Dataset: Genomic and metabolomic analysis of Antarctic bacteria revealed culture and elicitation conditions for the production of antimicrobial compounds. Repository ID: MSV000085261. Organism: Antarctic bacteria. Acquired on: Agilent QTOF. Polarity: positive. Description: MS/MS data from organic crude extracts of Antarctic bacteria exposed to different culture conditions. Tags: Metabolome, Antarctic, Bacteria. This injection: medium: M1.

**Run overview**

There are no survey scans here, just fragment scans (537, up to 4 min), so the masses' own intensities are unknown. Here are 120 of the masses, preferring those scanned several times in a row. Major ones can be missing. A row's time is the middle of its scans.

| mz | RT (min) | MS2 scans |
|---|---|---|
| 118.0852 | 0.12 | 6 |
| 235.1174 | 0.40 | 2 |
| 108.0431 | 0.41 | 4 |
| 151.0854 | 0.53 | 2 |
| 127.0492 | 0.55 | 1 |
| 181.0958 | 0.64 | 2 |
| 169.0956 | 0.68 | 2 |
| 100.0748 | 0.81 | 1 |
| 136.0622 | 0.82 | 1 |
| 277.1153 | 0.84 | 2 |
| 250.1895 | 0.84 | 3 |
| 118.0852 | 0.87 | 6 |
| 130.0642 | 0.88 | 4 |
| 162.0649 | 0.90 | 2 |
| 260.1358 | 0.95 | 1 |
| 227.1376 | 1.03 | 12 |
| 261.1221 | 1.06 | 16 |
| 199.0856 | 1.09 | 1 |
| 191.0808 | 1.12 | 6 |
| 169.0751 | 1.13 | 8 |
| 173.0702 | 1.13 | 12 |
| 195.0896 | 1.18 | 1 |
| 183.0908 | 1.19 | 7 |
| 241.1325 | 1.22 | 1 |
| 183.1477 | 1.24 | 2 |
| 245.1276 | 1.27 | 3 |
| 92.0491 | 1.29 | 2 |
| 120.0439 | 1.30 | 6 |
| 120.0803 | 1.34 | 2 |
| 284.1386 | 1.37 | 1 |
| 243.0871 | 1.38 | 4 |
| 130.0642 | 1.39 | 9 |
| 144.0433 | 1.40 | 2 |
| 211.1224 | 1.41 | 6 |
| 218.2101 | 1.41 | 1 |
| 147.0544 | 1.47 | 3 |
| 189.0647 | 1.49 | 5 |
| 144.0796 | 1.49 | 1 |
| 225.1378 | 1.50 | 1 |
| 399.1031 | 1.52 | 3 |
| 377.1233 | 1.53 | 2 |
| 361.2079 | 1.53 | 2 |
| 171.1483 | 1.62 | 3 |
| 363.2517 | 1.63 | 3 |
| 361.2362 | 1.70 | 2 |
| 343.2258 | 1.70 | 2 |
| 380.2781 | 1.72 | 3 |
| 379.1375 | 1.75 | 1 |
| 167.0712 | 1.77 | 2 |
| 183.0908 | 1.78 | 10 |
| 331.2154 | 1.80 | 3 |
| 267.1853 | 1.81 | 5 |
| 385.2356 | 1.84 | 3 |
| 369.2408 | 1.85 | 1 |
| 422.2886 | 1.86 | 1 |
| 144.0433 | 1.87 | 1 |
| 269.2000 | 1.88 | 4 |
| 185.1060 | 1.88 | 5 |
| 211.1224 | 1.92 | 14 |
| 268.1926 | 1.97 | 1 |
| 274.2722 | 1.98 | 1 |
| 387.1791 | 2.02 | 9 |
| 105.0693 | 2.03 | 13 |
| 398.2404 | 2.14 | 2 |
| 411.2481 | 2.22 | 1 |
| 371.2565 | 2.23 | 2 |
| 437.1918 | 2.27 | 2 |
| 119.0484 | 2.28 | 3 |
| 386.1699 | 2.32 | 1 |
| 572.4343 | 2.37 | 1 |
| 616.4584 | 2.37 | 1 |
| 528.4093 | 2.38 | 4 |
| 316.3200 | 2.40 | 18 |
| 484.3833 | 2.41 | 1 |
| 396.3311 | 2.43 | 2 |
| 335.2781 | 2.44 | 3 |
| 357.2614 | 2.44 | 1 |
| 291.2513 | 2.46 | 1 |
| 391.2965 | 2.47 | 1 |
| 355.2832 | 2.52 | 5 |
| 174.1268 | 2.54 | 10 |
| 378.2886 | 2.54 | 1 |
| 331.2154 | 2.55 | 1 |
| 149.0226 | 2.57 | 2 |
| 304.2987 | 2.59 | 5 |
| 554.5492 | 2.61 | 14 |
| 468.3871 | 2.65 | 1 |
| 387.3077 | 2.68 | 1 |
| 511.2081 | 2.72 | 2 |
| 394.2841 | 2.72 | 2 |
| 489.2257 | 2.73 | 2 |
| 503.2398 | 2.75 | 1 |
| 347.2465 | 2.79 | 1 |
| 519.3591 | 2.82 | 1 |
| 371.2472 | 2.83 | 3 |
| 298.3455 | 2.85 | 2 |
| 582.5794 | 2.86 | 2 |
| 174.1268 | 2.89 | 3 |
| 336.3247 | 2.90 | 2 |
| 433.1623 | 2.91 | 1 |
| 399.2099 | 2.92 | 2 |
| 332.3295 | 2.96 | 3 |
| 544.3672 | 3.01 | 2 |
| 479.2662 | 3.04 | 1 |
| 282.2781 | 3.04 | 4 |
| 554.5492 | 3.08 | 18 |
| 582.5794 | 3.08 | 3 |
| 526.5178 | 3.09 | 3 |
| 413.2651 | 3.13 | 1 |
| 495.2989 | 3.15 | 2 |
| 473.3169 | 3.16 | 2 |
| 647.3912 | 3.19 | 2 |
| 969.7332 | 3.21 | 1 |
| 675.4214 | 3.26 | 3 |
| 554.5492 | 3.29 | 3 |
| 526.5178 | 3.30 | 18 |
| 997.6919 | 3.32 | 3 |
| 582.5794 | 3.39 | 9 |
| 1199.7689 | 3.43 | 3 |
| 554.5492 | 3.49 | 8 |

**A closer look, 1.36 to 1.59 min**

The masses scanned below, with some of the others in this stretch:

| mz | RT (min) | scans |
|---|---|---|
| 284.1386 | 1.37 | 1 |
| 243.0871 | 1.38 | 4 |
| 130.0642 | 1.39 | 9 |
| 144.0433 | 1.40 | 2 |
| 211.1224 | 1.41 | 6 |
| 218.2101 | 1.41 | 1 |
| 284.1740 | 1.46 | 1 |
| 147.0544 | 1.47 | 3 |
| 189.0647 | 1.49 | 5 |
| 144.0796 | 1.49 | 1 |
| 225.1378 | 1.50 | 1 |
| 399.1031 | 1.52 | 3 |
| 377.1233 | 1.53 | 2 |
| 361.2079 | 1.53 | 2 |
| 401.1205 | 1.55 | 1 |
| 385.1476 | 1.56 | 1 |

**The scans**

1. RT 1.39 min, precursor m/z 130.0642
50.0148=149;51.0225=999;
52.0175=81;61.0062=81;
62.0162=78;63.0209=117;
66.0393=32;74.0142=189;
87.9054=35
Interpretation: Level 3: C9H7N | [M+H]+ | Quinoline or isomer | c1ccc2ncccc2c1.
Peak assignments: 51.0225 C4H3+

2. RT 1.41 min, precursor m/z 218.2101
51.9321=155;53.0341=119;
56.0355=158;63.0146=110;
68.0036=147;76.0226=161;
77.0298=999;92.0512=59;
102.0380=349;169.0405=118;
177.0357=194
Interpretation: Ion formula probably C12H28NO2+. Much of the strong signal is not assigned to this ion.

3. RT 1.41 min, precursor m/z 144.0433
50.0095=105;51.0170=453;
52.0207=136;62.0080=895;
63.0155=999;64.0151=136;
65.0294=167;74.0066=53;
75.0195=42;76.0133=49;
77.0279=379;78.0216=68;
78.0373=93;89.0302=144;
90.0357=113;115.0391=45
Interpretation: The ion is C9H6NO+. This scan alone may not settle the call. Much of the strong signal is not assigned to this ion.

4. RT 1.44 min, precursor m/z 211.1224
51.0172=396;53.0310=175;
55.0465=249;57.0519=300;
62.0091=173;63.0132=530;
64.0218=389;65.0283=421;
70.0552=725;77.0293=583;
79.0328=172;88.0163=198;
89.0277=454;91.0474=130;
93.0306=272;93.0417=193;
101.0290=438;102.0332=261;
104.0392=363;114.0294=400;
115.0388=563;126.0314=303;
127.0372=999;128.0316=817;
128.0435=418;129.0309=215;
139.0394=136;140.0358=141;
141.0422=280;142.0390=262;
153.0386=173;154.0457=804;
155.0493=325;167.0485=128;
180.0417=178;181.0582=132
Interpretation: The ion is C14H15N2+. This scan alone may not settle the call. Much of the strong signal is not assigned to this ion.

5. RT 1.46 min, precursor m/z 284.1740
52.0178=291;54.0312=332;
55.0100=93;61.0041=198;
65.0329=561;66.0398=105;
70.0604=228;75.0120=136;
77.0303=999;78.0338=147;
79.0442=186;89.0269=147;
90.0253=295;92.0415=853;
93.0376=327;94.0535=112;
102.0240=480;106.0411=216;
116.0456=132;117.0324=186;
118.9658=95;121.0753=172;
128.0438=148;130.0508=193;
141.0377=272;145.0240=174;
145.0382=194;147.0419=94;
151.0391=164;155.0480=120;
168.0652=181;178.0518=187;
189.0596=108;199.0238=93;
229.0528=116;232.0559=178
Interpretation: By mass alone: 52.0178 C3H2N+. Formula: undetermined. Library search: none.

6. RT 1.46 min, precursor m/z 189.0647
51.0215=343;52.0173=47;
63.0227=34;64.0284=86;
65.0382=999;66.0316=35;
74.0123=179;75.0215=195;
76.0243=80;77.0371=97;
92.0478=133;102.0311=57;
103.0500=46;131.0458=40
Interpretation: The ion is C10H9N2O2+.
Peak assignments: 92.0478 C6H6N+; 77.0371 C6H5+; 65.0382 C5H5+; 52.0173 C3H2N+; 51.0215 C4H3+

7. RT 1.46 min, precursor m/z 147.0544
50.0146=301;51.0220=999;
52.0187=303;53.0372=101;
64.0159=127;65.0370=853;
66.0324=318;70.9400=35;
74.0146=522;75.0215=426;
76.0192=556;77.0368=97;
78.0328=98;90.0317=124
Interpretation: The ion is C8H7N2O+.
Peak assignments: 78.0328 C5H4N+; 77.0368 C6H5+; 66.0324 C4H4N+; 65.0370 C5H5+; 53.0372 C4H5+; 52.0187 C3H2N+; 51.0220 C4H3+

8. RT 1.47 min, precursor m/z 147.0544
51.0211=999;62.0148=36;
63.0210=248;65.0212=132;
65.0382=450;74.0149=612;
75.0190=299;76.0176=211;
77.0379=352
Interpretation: Ion C8H7N2O+, likely [M+H]+ of C8H6N2O; structure open.
Possible structures for C8H6N2O [M+H]+ (probability): 4-quinazolinol, Oc1ncnc2ccccc12: 0.10; 2H-phthalazin-1-one, O=c1[nH]ncc2ccccc12: 0.09; 4-methylindazol-3-one, Cc1cccc2c1C(=O)N=N2: 0.06; not listed: 0.75
Peak assignments: 77.0379 C6H5+; 65.0382 C5H5+; 51.0211 C4H3+

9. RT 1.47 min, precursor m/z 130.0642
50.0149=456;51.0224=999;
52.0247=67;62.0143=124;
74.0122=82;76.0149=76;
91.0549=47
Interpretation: C9H7N, [M+H]+: Quinoline or an isomer (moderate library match). c12ccccc1nccc2.
Peak assignments: 51.0224 C4H3+

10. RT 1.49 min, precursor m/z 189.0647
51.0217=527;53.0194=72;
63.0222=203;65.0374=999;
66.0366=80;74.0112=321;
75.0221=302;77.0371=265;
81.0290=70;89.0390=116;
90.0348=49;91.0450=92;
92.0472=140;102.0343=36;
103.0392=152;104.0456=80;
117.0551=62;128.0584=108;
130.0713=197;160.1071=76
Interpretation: The ion is C10H9N2O2+.
Peak assignments: 90.0348 C6H4N+; 89.0390 C7H5+; 77.0371 C6H5+; 65.0374 C5H5+; 63.0222 C5H3+; 51.0217 C4H3+

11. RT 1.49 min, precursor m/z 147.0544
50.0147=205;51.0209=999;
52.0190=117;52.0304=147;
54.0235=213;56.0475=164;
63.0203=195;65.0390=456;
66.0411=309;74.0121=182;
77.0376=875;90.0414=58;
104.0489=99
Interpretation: Ion C8H7N2O+, likely [M+H]+ of C8H6N2O; structure open. Much of the strong signal is not assigned to this ion.

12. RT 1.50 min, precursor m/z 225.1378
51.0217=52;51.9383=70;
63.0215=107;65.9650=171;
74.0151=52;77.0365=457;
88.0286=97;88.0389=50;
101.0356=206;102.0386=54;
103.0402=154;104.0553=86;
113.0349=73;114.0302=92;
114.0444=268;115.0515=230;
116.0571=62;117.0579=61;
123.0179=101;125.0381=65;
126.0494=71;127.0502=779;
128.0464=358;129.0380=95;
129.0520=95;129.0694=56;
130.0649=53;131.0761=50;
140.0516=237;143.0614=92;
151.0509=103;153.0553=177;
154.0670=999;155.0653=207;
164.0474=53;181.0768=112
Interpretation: The ion is C15H17N2+. This scan alone may not settle the call. Much of the strong signal is not assigned to this ion.

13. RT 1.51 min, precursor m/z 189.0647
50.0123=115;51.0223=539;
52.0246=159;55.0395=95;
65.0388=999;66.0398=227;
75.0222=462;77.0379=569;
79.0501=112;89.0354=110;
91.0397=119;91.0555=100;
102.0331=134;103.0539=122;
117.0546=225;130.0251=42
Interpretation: The ion is C10H9N2O2+.
Peak assignments: 103.0539 C8H7+; 102.0331 C7H4N+; 91.0555 C7H7+; 89.0354 C2H5N2O2+; 77.0379 C6H5+; 65.0388 C5H5+; 51.0223 C4H3+

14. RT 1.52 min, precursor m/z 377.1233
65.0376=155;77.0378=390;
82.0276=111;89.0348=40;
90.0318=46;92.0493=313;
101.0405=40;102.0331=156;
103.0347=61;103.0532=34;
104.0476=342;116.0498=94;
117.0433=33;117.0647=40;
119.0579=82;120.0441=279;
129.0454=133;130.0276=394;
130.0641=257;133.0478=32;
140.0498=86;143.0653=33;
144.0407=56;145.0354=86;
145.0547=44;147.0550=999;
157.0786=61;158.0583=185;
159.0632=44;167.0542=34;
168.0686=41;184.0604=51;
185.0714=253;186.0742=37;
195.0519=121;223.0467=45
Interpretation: By mass alone: 116.0498 C8H6N+, 92.0493 C6H6N+. Tentative formulas, best first: C18H22N2O5P+ 0.14; C20H17N4O4+ 0.10. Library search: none.

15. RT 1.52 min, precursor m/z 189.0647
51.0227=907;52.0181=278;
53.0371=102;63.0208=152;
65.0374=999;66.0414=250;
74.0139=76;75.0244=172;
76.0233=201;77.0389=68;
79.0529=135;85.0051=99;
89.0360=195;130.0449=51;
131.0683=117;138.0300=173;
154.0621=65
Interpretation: Ion C10H9N2O2+, likely [M+H]+ of C10H8N2O2; structure open.
Possible structures for C10H8N2O2 [M+H]+ (probability): 6-hydroxy-2-phenylpyridazin-3-one, O=c1ccc(O)nn1-c1ccccc1: 0.18; 2-Acetyl-4(3H)-quinazolinone, CC(=O)c1nc2ccccc2c(=O)[nH]1: 0.06; not listed: 0.76
Peak assignments: 79.0529 C6H7+; 77.0389 C6H5+; 65.0374 C5H5+; 53.0371 C4H5+; 52.0181 C3H2N+; 51.0227 C4H3+

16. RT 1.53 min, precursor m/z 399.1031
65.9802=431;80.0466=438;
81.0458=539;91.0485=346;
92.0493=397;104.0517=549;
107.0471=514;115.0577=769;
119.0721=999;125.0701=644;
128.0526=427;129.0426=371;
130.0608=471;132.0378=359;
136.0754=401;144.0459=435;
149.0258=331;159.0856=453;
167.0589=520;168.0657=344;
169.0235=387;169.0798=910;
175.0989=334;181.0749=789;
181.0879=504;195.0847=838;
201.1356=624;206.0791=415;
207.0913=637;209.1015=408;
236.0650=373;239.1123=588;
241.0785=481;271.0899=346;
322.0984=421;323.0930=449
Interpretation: By mass alone: 92.0493 C6H6N+, 81.0458 C4H5N2+. Formula: undetermined. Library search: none.

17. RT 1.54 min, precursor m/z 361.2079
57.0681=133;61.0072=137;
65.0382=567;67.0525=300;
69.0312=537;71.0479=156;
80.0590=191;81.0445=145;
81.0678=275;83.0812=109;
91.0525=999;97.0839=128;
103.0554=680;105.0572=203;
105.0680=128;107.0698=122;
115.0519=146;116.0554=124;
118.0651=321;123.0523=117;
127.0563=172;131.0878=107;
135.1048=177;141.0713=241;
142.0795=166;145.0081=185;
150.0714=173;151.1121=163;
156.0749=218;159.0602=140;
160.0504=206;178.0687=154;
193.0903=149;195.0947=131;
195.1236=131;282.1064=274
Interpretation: By mass alone: 118.0651 C8H8N+, 107.0698 C4H11O3+, 57.0681 C4H9+. Formula: undetermined. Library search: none.

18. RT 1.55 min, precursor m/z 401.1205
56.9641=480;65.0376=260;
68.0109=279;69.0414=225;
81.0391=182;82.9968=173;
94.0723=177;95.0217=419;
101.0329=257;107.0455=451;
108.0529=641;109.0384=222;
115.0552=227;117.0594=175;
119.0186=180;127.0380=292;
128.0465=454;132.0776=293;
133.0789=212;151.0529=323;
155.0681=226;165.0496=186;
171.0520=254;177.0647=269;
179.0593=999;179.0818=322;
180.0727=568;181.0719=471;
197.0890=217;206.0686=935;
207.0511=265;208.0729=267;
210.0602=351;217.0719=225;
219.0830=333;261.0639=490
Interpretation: By mass alone: 101.0329 C3H5N2O2+. Formula: undetermined. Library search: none.

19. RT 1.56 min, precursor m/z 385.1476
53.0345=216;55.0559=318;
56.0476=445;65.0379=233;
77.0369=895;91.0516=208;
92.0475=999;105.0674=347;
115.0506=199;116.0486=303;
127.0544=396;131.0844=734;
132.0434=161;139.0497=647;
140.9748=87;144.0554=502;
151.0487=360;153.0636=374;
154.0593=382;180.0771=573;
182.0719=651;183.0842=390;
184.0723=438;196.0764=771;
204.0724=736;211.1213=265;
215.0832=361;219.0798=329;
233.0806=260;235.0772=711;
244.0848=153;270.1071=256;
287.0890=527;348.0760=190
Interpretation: Neutral losses: C8H13NO5 to 182.0719. By mass alone: 127.0544 C10H7+, 56.0476 C3H6N+. Formula: undetermined. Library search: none.

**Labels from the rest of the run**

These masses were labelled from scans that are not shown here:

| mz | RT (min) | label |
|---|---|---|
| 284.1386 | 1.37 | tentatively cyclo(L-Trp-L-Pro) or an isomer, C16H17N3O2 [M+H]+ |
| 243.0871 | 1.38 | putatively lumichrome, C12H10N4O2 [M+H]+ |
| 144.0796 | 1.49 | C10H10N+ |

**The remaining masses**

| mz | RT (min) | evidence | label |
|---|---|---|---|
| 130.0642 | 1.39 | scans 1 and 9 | tentatively Quinoline or an isomer, C9H7N [M+H]+ |
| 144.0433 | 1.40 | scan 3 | probably C9H6NO+ (the spectrum may be mixed) |
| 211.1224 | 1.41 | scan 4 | probably C14H15N2+ (the spectrum may be mixed) |
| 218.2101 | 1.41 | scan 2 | tentatively C12H28NO2+ (the spectrum may be mixed) |
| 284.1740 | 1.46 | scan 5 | unknown |
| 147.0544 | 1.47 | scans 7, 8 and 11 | probably C8H6N2O [M+H]+ |
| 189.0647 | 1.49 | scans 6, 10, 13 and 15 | probably C10H8N2O2 [M+H]+ |
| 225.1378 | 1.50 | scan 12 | probably C15H17N2+ (the spectrum may be mixed) |
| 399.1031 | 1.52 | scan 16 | unknown |
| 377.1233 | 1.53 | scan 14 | unknown |
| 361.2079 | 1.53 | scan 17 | unknown |
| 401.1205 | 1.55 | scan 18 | unknown |
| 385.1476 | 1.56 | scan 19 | unknown |